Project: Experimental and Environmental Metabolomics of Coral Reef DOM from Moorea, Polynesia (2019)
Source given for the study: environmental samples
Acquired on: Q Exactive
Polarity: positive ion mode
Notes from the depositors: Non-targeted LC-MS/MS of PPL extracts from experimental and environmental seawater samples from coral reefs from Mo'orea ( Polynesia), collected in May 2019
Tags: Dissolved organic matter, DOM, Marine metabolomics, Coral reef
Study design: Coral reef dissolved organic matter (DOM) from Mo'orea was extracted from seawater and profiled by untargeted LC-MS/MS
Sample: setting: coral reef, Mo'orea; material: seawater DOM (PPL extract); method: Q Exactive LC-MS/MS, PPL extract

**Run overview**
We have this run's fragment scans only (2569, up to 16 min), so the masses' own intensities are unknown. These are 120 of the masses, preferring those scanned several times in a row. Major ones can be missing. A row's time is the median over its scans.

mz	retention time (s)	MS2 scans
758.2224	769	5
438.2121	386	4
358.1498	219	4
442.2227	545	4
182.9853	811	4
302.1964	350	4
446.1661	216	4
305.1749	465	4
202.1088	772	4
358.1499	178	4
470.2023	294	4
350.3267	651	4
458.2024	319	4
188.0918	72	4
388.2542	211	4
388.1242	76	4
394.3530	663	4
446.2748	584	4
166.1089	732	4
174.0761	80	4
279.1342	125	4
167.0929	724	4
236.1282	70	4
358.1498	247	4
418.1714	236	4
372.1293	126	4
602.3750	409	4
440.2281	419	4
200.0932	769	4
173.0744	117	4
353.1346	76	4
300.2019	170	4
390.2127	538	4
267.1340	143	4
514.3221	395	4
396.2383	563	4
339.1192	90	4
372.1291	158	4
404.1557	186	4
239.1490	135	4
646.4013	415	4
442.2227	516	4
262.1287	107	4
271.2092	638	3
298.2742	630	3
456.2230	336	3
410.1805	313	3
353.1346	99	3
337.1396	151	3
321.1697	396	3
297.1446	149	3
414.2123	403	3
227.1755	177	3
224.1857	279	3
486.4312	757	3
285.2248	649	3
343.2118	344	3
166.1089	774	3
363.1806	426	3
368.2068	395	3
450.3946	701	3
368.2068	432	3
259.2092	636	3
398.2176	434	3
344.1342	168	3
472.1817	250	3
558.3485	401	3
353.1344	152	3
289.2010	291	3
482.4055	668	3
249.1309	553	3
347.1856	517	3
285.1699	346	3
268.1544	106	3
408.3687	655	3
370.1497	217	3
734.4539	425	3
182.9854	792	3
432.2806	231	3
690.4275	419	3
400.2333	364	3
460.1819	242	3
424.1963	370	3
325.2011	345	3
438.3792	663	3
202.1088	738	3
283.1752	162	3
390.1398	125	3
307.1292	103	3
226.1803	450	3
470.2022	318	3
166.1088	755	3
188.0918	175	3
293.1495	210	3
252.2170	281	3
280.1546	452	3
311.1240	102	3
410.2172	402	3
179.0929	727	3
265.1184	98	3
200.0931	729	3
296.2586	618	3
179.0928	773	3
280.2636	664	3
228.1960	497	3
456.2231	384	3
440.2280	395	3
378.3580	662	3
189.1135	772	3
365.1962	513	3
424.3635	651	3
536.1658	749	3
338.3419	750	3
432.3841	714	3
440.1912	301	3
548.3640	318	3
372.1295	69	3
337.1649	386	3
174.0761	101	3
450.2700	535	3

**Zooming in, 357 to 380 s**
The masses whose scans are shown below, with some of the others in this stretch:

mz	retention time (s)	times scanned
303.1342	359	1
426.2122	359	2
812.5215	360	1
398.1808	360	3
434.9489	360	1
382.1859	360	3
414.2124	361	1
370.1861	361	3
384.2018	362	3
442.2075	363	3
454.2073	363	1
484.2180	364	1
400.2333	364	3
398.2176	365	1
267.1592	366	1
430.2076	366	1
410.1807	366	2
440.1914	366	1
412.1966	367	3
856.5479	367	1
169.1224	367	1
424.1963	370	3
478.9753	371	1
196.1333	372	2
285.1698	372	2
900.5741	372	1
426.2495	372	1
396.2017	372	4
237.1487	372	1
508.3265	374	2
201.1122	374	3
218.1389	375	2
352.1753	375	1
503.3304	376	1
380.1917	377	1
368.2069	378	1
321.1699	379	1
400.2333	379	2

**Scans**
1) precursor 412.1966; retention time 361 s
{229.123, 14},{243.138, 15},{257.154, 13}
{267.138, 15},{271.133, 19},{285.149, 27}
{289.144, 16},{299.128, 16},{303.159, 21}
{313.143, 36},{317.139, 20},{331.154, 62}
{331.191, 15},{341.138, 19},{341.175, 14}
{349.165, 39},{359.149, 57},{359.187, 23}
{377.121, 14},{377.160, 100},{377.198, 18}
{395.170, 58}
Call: Ion C20H30NO8+, likely [M+NH4]+ of C20H26O8; structure open.
Peak formulas, by exact mass: 229.123 = C15H17O2+; 243.138 = C16H19O2+; 257.154 = C17H21O2+; 267.138 = C18H19O2+; 271.133 = C17H19O3+; 285.149 = C18H21O3+; 289.144 = C17H21O4+; 299.128 = C18H19O4+; 303.159 = C18H23O4+; 313.143 = C19H21O4+; 317.139 = C18H21O5+; 331.154 = C19H23O5+; 341.138 = C20H21O5+; 349.165 = C19H25O6+ loss of CH5NO2; 359.149 = C20H23O6+ loss of 2 H2O + NH3; 377.160 = C20H25O7+ loss of H2O + NH3; 395.170 = C20H27O8+ loss of NH3

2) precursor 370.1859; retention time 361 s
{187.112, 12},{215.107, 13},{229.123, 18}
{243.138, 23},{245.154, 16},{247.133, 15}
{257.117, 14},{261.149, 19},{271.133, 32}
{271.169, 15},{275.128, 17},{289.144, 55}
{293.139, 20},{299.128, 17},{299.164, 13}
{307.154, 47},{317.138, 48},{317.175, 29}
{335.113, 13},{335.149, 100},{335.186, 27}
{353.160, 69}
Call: Ion C18H28NO7+, likely [M+NH4]+ of C18H24O7; structure open.
Peak formulas, by exact mass: 187.112 = C13H15O+; 229.123 = C15H17O2+; 243.138 = C16H19O2+; 245.154 = C16H21O2+; 247.133 = C15H19O3+; 257.117 = C16H17O3+; 261.149 = C16H21O3+; 271.133 = C17H19O3+; 275.128 = C16H19O4+; 289.144 = C17H21O4+; 293.139 = C16H21O5+ loss of C2H7NO2; 299.128 = C18H19O4+; 307.154 = C17H23O5+ loss of CH5NO2; 317.138 = C18H21O5+ loss of 2 H2O + NH3; 335.149 = C18H23O6+ loss of H2O + NH3; 353.160 = C18H25O7+ loss of NH3

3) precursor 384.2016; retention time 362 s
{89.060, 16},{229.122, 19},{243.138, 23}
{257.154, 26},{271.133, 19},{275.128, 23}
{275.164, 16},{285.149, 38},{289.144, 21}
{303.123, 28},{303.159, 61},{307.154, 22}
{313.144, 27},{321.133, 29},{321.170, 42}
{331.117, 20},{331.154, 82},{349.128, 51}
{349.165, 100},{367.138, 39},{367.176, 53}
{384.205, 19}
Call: Ion C19H30NO7+, likely [M+NH4]+ of C19H26O7; structure open.
Peak formulas, by exact mass: 89.060 = C4H9O2+; 243.138 = C16H19O2+; 257.154 = C17H21O2+; 271.133 = C17H19O3+; 275.128 = C16H19O4+; 275.164 = C17H23O3+; 285.149 = C18H21O3+; 289.144 = C17H21O4+; 303.123 = C17H19O5+; 303.159 = C18H23O4+; 307.154 = C17H23O5+ loss of C2H7NO2; 313.144 = C19H21O4+; 321.133 = C17H21O6+; 321.170 = C18H25O5+ loss of CH5NO2; 331.154 = C19H23O5+ loss of 2 H2O + NH3; 349.165 = C19H25O6+ loss of H2O + NH3; 367.176 = C19H27O7+ loss of NH3; 384.205 = precursor

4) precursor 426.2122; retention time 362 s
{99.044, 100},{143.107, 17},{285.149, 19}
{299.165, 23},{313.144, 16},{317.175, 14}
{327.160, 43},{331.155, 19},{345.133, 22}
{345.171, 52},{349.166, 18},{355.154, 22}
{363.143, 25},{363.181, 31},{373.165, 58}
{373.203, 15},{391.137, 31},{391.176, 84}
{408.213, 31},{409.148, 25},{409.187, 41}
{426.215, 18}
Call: Ion C21H32NO8+, likely [M+NH4]+ of C21H28O8; structure open.
Peak formulas, by exact mass: 99.044 = C5H7O2+; 143.107 = C8H15O2+; 285.149 = C18H21O3+; 299.165 = C19H23O3+; 313.144 = C19H21O4+; 317.175 = C19H25O4+; 327.160 = C20H23O4+; 331.155 = C19H23O5+; 345.133 = C19H21O6+; 345.171 = C20H25O5+; 349.166 = C19H25O6+ loss of C2H7NO2; 355.154 = C21H23O5+; 363.143 = C19H23O7+; 363.181 = C20H27O6+ loss of CH5NO2; 373.165 = C21H25O6+ loss of 2 H2O + NH3; 391.176 = C21H27O7+ loss of H2O + NH3; 409.187 = C21H29O8+ loss of NH3; 426.215 = precursor

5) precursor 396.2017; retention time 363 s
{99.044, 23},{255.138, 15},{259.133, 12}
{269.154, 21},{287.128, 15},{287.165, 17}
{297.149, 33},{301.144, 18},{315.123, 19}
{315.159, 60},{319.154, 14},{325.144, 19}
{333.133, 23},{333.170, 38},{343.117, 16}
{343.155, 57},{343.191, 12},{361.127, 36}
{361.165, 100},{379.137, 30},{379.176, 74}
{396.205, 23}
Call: Ion C20H30NO7+, likely [M+NH4]+ of C20H26O7; structure open.
Peak formulas, by exact mass: 99.044 = C5H7O2+; 255.138 = C17H19O2+; 259.133 = C16H19O3+; 269.154 = C18H21O2+; 287.128 = C17H19O4+; 287.165 = C18H23O3+; 297.149 = C19H21O3+; 301.144 = C18H21O4+; 315.123 = C18H19O5+; 315.159 = C19H23O4+; 319.154 = C18H23O5+ loss of C2H7NO2; 325.144 = C20H21O4+; 333.133 = C18H21O6+; 333.170 = C19H25O5+ loss of CH5NO2; 343.155 = C20H23O5+ loss of 2 H2O + NH3; 361.165 = C20H25O6+ loss of H2O + NH3; 379.176 = C20H27O7+ loss of NH3; 396.205 = precursor

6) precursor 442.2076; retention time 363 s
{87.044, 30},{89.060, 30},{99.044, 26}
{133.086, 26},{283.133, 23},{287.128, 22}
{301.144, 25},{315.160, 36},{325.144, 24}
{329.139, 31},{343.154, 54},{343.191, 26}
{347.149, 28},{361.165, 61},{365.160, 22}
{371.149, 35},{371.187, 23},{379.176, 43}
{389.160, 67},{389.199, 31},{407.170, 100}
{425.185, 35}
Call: Ion C21H32NO9+, likely [M+NH4]+ of C21H28O9; structure open.
Peak formulas, by exact mass: 87.044 = C4H7O2+; 89.060 = C4H9O2+; 99.044 = C5H7O2+; 133.086 = C6H13O3+; 283.133 = C18H19O3+; 301.144 = C18H21O4+; 315.160 = C19H23O4+; 325.144 = C20H21O4+; 329.139 = C19H21O5+; 343.154 = C20H23O5+; 347.149 = C19H23O6+; 361.165 = C20H25O6+; 365.160 = C19H25O7+ loss of C2H7NO2; 371.149 = C21H23O6+; 379.176 = C20H27O7+ loss of CH5NO2; 389.160 = C21H25O7+ loss of 2 H2O + NH3; 407.170 = C21H27O8+ loss of H2O + NH3

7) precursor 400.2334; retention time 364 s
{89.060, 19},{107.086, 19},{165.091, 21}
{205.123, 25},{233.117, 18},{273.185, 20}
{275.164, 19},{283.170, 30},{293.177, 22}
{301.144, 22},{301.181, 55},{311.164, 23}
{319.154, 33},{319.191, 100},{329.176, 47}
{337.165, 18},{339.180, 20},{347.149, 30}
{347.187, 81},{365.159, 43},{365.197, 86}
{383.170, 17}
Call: Ion C20H34NO7+, likely [M+NH4]+ of C20H30O7; structure open.
Peak formulas, by exact mass: 89.060 = C4H9O2+; 107.086 = C8H11+; 165.091 = C10H13O2+; 205.123 = C13H17O2+; 273.185 = C18H25O2+; 275.164 = C17H23O3+; 283.170 = C19H23O2+; 301.144 = C18H21O4+; 301.181 = C19H25O3+; 311.164 = C20H23O3+; 319.154 = C18H23O5+; 319.191 = C19H27O4+; 329.176 = C20H25O4+; 337.165 = C18H25O6+; 339.180 = C18H27O6+ loss of C2H7NO; 347.187 = C20H27O5+ loss of 2 H2O + NH3

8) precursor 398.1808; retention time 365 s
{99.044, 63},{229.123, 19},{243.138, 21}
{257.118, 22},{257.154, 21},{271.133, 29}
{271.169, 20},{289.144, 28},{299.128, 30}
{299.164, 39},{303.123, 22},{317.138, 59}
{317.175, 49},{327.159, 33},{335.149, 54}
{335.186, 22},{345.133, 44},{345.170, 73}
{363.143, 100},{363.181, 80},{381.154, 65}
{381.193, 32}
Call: Ion C19H28NO8+, likely [M+NH4]+ of C19H24O8; structure open.
Peak formulas, by exact mass: 99.044 = C5H7O2+; 229.123 = C15H17O2+; 243.138 = C16H19O2+; 257.118 = C16H17O3+; 257.154 = C17H21O2+; 271.133 = C17H19O3+; 271.169 = C18H23O2+; 289.144 = C17H21O4+; 299.128 = C18H19O4+; 303.123 = C17H19O5+; 317.138 = C18H21O5+; 335.149 = C18H23O6+ loss of CH5NO2; 345.133 = C19H21O6+ loss of 2 H2O + NH3; 363.143 = C19H23O7+ loss of H2O + NH3; 381.154 = C19H25O8+ loss of NH3

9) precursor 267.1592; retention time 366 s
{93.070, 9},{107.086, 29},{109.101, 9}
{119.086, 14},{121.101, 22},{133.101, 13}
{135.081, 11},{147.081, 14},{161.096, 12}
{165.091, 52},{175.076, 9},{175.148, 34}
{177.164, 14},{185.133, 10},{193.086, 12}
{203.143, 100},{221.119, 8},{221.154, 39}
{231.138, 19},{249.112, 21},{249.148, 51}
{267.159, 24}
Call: Composition C15H23O4+; not identified further.
Peak formulas, by exact mass: 93.070 = C7H9+; 107.086 = C8H11+; 109.101 = C8H13+; 119.086 = C9H11+; 121.101 = C9H13+; 133.101 = C10H13+; 135.081 = C9H11O+; 147.081 = C10H11O+; 161.096 = C11H13O+; 165.091 = C10H13O2+; 175.148 = C13H19+ loss of C2H4O4; 177.164 = C13H21+ loss of C2H2O4; 185.133 = C14H17+; 193.086 = C11H13O3+ loss of C4H10O; 203.143 = C14H19O+ loss of CH2O2 + H2O; 221.154 = C14H21O2+ loss of CH2O2; 231.138 = C15H19O2+ loss of 2 H2O; 249.148 = C15H21O3+ loss of H2O; 267.159 = precursor

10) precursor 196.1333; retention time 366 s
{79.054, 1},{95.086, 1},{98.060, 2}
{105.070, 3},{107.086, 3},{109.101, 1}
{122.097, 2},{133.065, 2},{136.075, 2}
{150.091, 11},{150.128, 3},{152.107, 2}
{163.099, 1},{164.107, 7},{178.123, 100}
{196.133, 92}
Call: Composition C11H18NO2+; not identified further.
Peak formulas, by exact mass: 150.091 = C9H12NO+ loss of C2H6O; 164.107 = C10H14NO+ loss of CH4O; 178.123 = C11H16NO+ loss of H2O; 196.133 = precursor

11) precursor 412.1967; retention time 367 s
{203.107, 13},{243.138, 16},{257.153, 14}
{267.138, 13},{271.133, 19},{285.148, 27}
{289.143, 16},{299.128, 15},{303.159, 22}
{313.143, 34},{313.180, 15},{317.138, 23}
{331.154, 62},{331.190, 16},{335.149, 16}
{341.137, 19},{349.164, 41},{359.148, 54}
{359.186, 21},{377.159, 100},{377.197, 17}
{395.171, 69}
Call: Ion C20H30NO8+, likely [M+NH4]+ of C20H26O8; structure open.
Peak formulas, by exact mass: 203.107 = C13H15O2+; 243.138 = C16H19O2+; 257.153 = C17H21O2+; 267.138 = C18H19O2+; 271.133 = C17H19O3+; 285.148 = C18H21O3+; 289.143 = C17H21O4+; 299.128 = C18H19O4+; 303.159 = C18H23O4+; 313.143 = C19H21O4+; 317.138 = C18H21O5+; 331.154 = C19H23O5+; 335.149 = C18H23O6+ loss of C2H7NO2; 349.164 = C19H25O6+ loss of CH5NO2; 359.148 = C20H23O6+ loss of 2 H2O + NH3; 377.159 = C20H25O7+ loss of H2O + NH3; 395.171 = C20H27O8+ loss of NH3

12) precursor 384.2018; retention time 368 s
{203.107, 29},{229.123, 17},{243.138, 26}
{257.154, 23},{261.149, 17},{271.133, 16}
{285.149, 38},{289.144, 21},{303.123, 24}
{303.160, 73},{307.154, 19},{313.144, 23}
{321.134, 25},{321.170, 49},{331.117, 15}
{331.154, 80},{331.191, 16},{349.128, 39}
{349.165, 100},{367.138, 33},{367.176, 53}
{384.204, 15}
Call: Ion C19H30NO7+, likely [M+NH4]+ of C19H26O7; structure open.
Peak formulas, by exact mass: 203.107 = C13H15O2+; 243.138 = C16H19O2+; 257.154 = C17H21O2+; 261.149 = C16H21O3+; 271.133 = C17H19O3+; 285.149 = C18H21O3+; 289.144 = C17H21O4+; 303.123 = C17H19O5+; 303.160 = C18H23O4+; 307.154 = C17H23O5+ loss of C2H7NO2; 313.144 = C19H21O4+; 321.134 = C17H21O6+; 321.170 = C18H25O5+ loss of CH5NO2; 331.154 = C19H23O5+ loss of 2 H2O + NH3; 349.165 = C19H25O6+ loss of H2O + NH3; 367.176 = C19H27O7+ loss of NH3; 384.204 = precursor

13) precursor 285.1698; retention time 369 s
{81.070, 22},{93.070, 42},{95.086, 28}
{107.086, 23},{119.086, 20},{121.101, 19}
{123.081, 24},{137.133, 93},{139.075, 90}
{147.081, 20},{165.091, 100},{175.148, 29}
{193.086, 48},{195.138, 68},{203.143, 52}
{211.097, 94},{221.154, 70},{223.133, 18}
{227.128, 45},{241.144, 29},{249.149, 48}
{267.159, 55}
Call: Composition C15H25O5+; not identified further.
Peak formulas, by exact mass: 81.070 = C6H9+; 93.070 = C7H9+; 95.086 = C7H11+; 107.086 = C8H11+; 119.086 = C9H11+; 121.101 = C9H13+; 123.081 = C8H11O+; 137.133 = C10H17+; 139.075 = C8H11O2+; 147.081 = C10H11O+; 165.091 = C10H13O2+; 175.148 = C13H19+; 195.138 = C12H19O2+ loss of C3H6O3; 203.143 = C14H19O+; 211.097 = C11H15O4+ loss of C4H10O; 221.154 = C14H21O2+ loss of CH2O2 + H2O; 223.133 = C13H19O3+ loss of C2H6O2; 227.128 = C12H19O4+ loss of C3H6O; 241.144 = C13H21O4+ loss of C2H4O; 249.149 = C15H21O3+ loss of 2 H2O; 267.159 = C15H23O4+ loss of H2O

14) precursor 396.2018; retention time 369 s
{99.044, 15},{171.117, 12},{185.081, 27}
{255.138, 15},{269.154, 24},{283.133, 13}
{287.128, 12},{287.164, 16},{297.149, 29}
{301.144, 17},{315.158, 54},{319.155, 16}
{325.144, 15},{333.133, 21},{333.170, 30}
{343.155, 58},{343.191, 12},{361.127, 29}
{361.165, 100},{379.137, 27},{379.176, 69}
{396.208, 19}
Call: Ion C20H30NO7+, likely [M+NH4]+ of C20H26O7; structure open.
Peak formulas, by exact mass: 99.044 = C5H7O2+; 171.117 = C13H15+; 185.081 = C9H13O4+; 255.138 = C17H19O2+; 269.154 = C18H21O2+; 283.133 = C18H19O3+; 287.128 = C17H19O4+; 287.164 = C18H23O3+; 297.149 = C19H21O3+; 301.144 = C18H21O4+; 319.155 = C18H23O5+ loss of C2H7NO2; 325.144 = C20H21O4+; 333.133 = C18H21O6+; 333.170 = C19H25O5+ loss of CH5NO2; 343.155 = C20H23O5+ loss of 2 H2O + NH3; 361.165 = C20H25O6+ loss of H2O + NH3; 379.176 = C20H27O7+ loss of NH3

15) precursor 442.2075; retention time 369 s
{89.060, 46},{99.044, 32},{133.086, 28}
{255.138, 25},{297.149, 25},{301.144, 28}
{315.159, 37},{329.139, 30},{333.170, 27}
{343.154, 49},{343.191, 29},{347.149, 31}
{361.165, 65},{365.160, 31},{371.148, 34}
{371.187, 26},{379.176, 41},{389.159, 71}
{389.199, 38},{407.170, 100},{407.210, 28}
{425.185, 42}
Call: Ion C21H32NO9+, likely [M+NH4]+ of C21H28O9; structure open.
Peak formulas, by exact mass: 89.060 = C4H9O2+; 99.044 = C5H7O2+; 133.086 = C6H13O3+; 297.149 = C19H21O3+; 301.144 = C18H21O4+; 315.159 = C19H23O4+; 329.139 = C19H21O5+; 333.170 = C19H25O5+; 343.154 = C20H23O5+; 347.149 = C19H23O6+; 361.165 = C20H25O6+; 365.160 = C19H25O7+ loss of C2H7NO2; 371.148 = C21H23O6+; 379.176 = C20H27O7+ loss of CH5NO2; 389.159 = C21H25O7+ loss of 2 H2O + NH3; 407.170 = C21H27O8+ loss of H2O + NH3

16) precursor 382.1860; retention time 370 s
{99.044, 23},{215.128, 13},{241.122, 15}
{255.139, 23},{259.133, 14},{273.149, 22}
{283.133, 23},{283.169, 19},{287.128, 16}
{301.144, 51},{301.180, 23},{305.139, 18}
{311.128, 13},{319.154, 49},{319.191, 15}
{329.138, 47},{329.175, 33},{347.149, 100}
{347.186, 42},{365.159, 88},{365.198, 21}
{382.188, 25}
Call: Composition C19H28NO7+; not identified further.
Peak formulas, by exact mass: 99.044 = C5H7O2+; 215.128 = C11H19O4+; 241.122 = C16H17O2+; 255.139 = C17H19O2+; 259.133 = C16H19O3+; 273.149 = C17H21O3+; 283.133 = C18H19O3+; 287.128 = C17H19O4+; 301.144 = C18H21O4+; 305.139 = C17H21O5+ loss of C2H7NO2; 311.128 = C19H19O4+; 319.154 = C18H23O5+ loss of CH5NO2; 329.138 = C19H21O5+ loss of 2 H2O + NH3; 347.149 = C19H23O6+ loss of H2O + NH3; 365.159 = C19H25O7+ loss of NH3; 382.188 = precursor

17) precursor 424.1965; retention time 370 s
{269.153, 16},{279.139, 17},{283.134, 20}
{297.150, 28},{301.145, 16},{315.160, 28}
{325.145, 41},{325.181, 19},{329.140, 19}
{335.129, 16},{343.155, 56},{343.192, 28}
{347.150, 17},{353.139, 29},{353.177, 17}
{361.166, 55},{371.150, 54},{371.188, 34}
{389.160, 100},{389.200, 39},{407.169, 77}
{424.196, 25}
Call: Ion C21H30NO8+, likely [M+NH4]+ of C21H26O8; structure open.
Peak formulas, by exact mass: 279.139 = C19H19O2+; 283.134 = C18H19O3+; 297.150 = C19H21O3+; 301.145 = C18H21O4+; 315.160 = C19H23O4+; 325.145 = C20H21O4+; 329.140 = C19H21O5+; 335.129 = C21H19O4+; 343.155 = C20H23O5+; 347.150 = C19H23O6+ loss of C2H7NO2; 353.139 = C21H21O5+; 361.166 = C20H25O6+ loss of CH5NO2; 371.150 = C21H23O6+ loss of 2 H2O + NH3; 389.160 = C21H25O7+ loss of H2O + NH3; 424.196 = precursor

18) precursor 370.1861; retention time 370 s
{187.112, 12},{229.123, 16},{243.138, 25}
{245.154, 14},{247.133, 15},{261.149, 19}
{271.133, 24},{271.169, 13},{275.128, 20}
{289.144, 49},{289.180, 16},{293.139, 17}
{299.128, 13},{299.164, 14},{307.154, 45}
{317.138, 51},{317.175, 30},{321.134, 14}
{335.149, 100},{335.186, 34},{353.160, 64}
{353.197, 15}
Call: Ion C18H28NO7+, likely [M+NH4]+ of C18H24O7; structure open.
Peak formulas, by exact mass: 187.112 = C13H15O+; 229.123 = C15H17O2+; 243.138 = C16H19O2+; 245.154 = C16H21O2+; 247.133 = C15H19O3+; 261.149 = C16H21O3+; 271.133 = C17H19O3+; 275.128 = C16H19O4+; 289.144 = C17H21O4+; 293.139 = C16H21O5+ loss of C2H7NO2; 299.128 = C18H19O4+; 307.154 = C17H23O5+ loss of CH5NO2; 317.138 = C18H21O5+ loss of 2 H2O + NH3; 321.134 = C17H21O6+; 335.149 = C18H23O6+ loss of H2O + NH3; 353.160 = C18H25O7+ loss of NH3

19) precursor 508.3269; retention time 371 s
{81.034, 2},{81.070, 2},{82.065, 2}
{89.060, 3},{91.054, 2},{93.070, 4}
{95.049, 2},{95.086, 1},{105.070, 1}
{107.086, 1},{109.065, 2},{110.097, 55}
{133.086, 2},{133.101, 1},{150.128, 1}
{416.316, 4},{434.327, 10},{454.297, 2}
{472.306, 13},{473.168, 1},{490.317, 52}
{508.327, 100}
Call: Composition C28H46NO7+; not identified further.
Peak formulas, by exact mass: 93.070 = C7H9+; 110.097 = C7H12N+; 416.316 = C26H42NO3+ loss of C2H4O4; 434.327 = C26H44NO4+ loss of C2H2O3; 472.306 = C28H42NO5+ loss of 2 H2O; 490.317 = C28H44NO6+ loss of H2O; 508.327 = precursor

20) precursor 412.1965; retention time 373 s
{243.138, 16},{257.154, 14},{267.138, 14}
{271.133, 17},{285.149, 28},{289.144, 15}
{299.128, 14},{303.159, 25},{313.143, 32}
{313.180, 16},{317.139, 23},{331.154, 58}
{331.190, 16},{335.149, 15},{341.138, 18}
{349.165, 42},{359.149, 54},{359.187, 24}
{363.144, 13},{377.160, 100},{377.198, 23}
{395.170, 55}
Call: Ion C20H30NO8+, likely [M+NH4]+ of C20H26O8; structure open.
Peak formulas, by exact mass: 243.138 = C16H19O2+; 257.154 = C17H21O2+; 267.138 = C18H19O2+; 271.133 = C17H19O3+; 285.149 = C18H21O3+; 289.144 = C17H21O4+; 299.128 = C18H19O4+; 303.159 = C18H23O4+; 313.143 = C19H21O4+; 317.139 = C18H21O5+; 331.154 = C19H23O5+; 335.149 = C18H23O6+ loss of C2H7NO2; 341.138 = C20H21O5+; 349.165 = C19H25O6+ loss of CH5NO2; 359.149 = C20H23O6+ loss of 2 H2O + NH3; 363.144 = C19H23O7+; 377.160 = C20H25O7+ loss of H2O + NH3; 395.170 = C20H27O8+ loss of NH3

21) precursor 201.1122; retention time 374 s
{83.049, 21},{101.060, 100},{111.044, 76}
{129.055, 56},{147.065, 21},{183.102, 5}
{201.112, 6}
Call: Composition C10H17O4+; not identified further.
Peak formulas, by exact mass: 83.049 = C5H7O+; 101.060 = C5H9O2+; 111.044 = C6H7O2+ loss of C4H10O2; 129.055 = C6H9O3+ loss of C4H8O; 147.065 = C6H11O4+ loss of C4H6; 183.102 = C10H15O3+ loss of H2O; 201.112 = precursor

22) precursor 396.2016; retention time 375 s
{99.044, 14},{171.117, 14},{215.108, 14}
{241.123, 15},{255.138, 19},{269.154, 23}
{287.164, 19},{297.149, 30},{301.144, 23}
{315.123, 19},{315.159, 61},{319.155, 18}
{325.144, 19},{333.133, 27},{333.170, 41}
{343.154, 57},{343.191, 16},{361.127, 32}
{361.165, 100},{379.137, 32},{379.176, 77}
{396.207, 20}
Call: Ion C20H30NO7+, likely [M+NH4]+ of C20H26O7; structure open.
Peak formulas, by exact mass: 99.044 = C5H7O2+; 171.117 = C13H15+; 215.108 = C14H15O2+; 255.138 = C17H19O2+; 269.154 = C18H21O2+; 287.164 = C18H23O3+; 297.149 = C19H21O3+; 301.144 = C18H21O4+; 315.123 = C18H19O5+; 315.159 = C19H23O4+; 319.155 = C18H23O5+ loss of C2H7NO2; 325.144 = C20H21O4+; 333.133 = C18H21O6+; 333.170 = C19H25O5+ loss of CH5NO2; 343.154 = C20H23O5+ loss of 2 H2O + NH3; 361.165 = C20H25O6+ loss of H2O + NH3; 379.176 = C20H27O7+ loss of NH3; 396.207 = precursor

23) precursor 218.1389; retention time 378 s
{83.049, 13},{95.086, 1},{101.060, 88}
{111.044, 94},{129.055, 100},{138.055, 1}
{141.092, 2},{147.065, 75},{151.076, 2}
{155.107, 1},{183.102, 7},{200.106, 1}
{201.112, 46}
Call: Composition C10H20NO4+; not identified further.
Peak formulas, by exact mass: 83.049 = C5H7O+; 101.060 = C5H9O2+; 111.044 = C6H7O2+; 129.055 = C6H9O3+ loss of C4H11NO; 147.065 = C6H11O4+ loss of C4H9N; 183.102 = C10H15O3+ loss of H2O + NH3; 201.112 = C10H17O4+ loss of NH3

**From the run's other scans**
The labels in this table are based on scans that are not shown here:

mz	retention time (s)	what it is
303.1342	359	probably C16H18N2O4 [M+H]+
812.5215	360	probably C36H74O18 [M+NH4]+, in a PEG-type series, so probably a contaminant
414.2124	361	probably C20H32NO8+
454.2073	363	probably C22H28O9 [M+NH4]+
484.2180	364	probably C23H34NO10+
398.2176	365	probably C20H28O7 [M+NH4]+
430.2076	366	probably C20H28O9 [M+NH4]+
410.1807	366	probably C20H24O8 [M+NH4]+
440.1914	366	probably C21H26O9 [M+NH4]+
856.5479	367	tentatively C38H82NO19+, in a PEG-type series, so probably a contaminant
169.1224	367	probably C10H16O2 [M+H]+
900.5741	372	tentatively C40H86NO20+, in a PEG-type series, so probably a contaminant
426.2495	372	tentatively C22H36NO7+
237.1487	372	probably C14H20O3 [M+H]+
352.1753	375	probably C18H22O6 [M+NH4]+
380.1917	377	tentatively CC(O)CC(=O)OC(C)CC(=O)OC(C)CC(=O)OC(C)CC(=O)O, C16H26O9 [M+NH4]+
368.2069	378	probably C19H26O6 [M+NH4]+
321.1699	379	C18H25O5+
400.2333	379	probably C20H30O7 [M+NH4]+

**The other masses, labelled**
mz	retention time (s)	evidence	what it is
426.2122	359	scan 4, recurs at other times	probably C21H28O8 [M+NH4]+ (perhaps background, or a peak's tail)
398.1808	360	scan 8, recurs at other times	probably C19H24O8 [M+NH4]+ (perhaps background, or a peak's tail)
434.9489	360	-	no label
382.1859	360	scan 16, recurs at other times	C19H28NO7+ (perhaps background, or a peak's tail)
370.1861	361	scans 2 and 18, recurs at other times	probably C18H24O7 [M+NH4]+ (perhaps background, or a peak's tail)
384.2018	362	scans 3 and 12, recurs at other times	probably C19H26O7 [M+NH4]+ (perhaps background, or a peak's tail)
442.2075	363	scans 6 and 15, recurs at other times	probably C21H28O9 [M+NH4]+ (perhaps background, or a peak's tail)
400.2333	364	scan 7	probably C20H30O7 [M+NH4]+
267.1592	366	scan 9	C15H23O4+
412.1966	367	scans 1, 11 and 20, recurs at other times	probably C20H26O8 [M+NH4]+ (perhaps background, or a peak's tail)
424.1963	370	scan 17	probably C21H26O8 [M+NH4]+
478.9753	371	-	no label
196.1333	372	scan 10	C11H18NO2+
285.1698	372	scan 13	C15H25O5+
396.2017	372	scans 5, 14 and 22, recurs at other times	probably C20H26O7 [M+NH4]+ (perhaps background, or a peak's tail)
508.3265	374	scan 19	C28H46NO7+
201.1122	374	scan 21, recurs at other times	C10H17O4+ (perhaps background, or a peak's tail)
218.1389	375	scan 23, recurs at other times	C10H20NO4+ (perhaps background, or a peak's tail)
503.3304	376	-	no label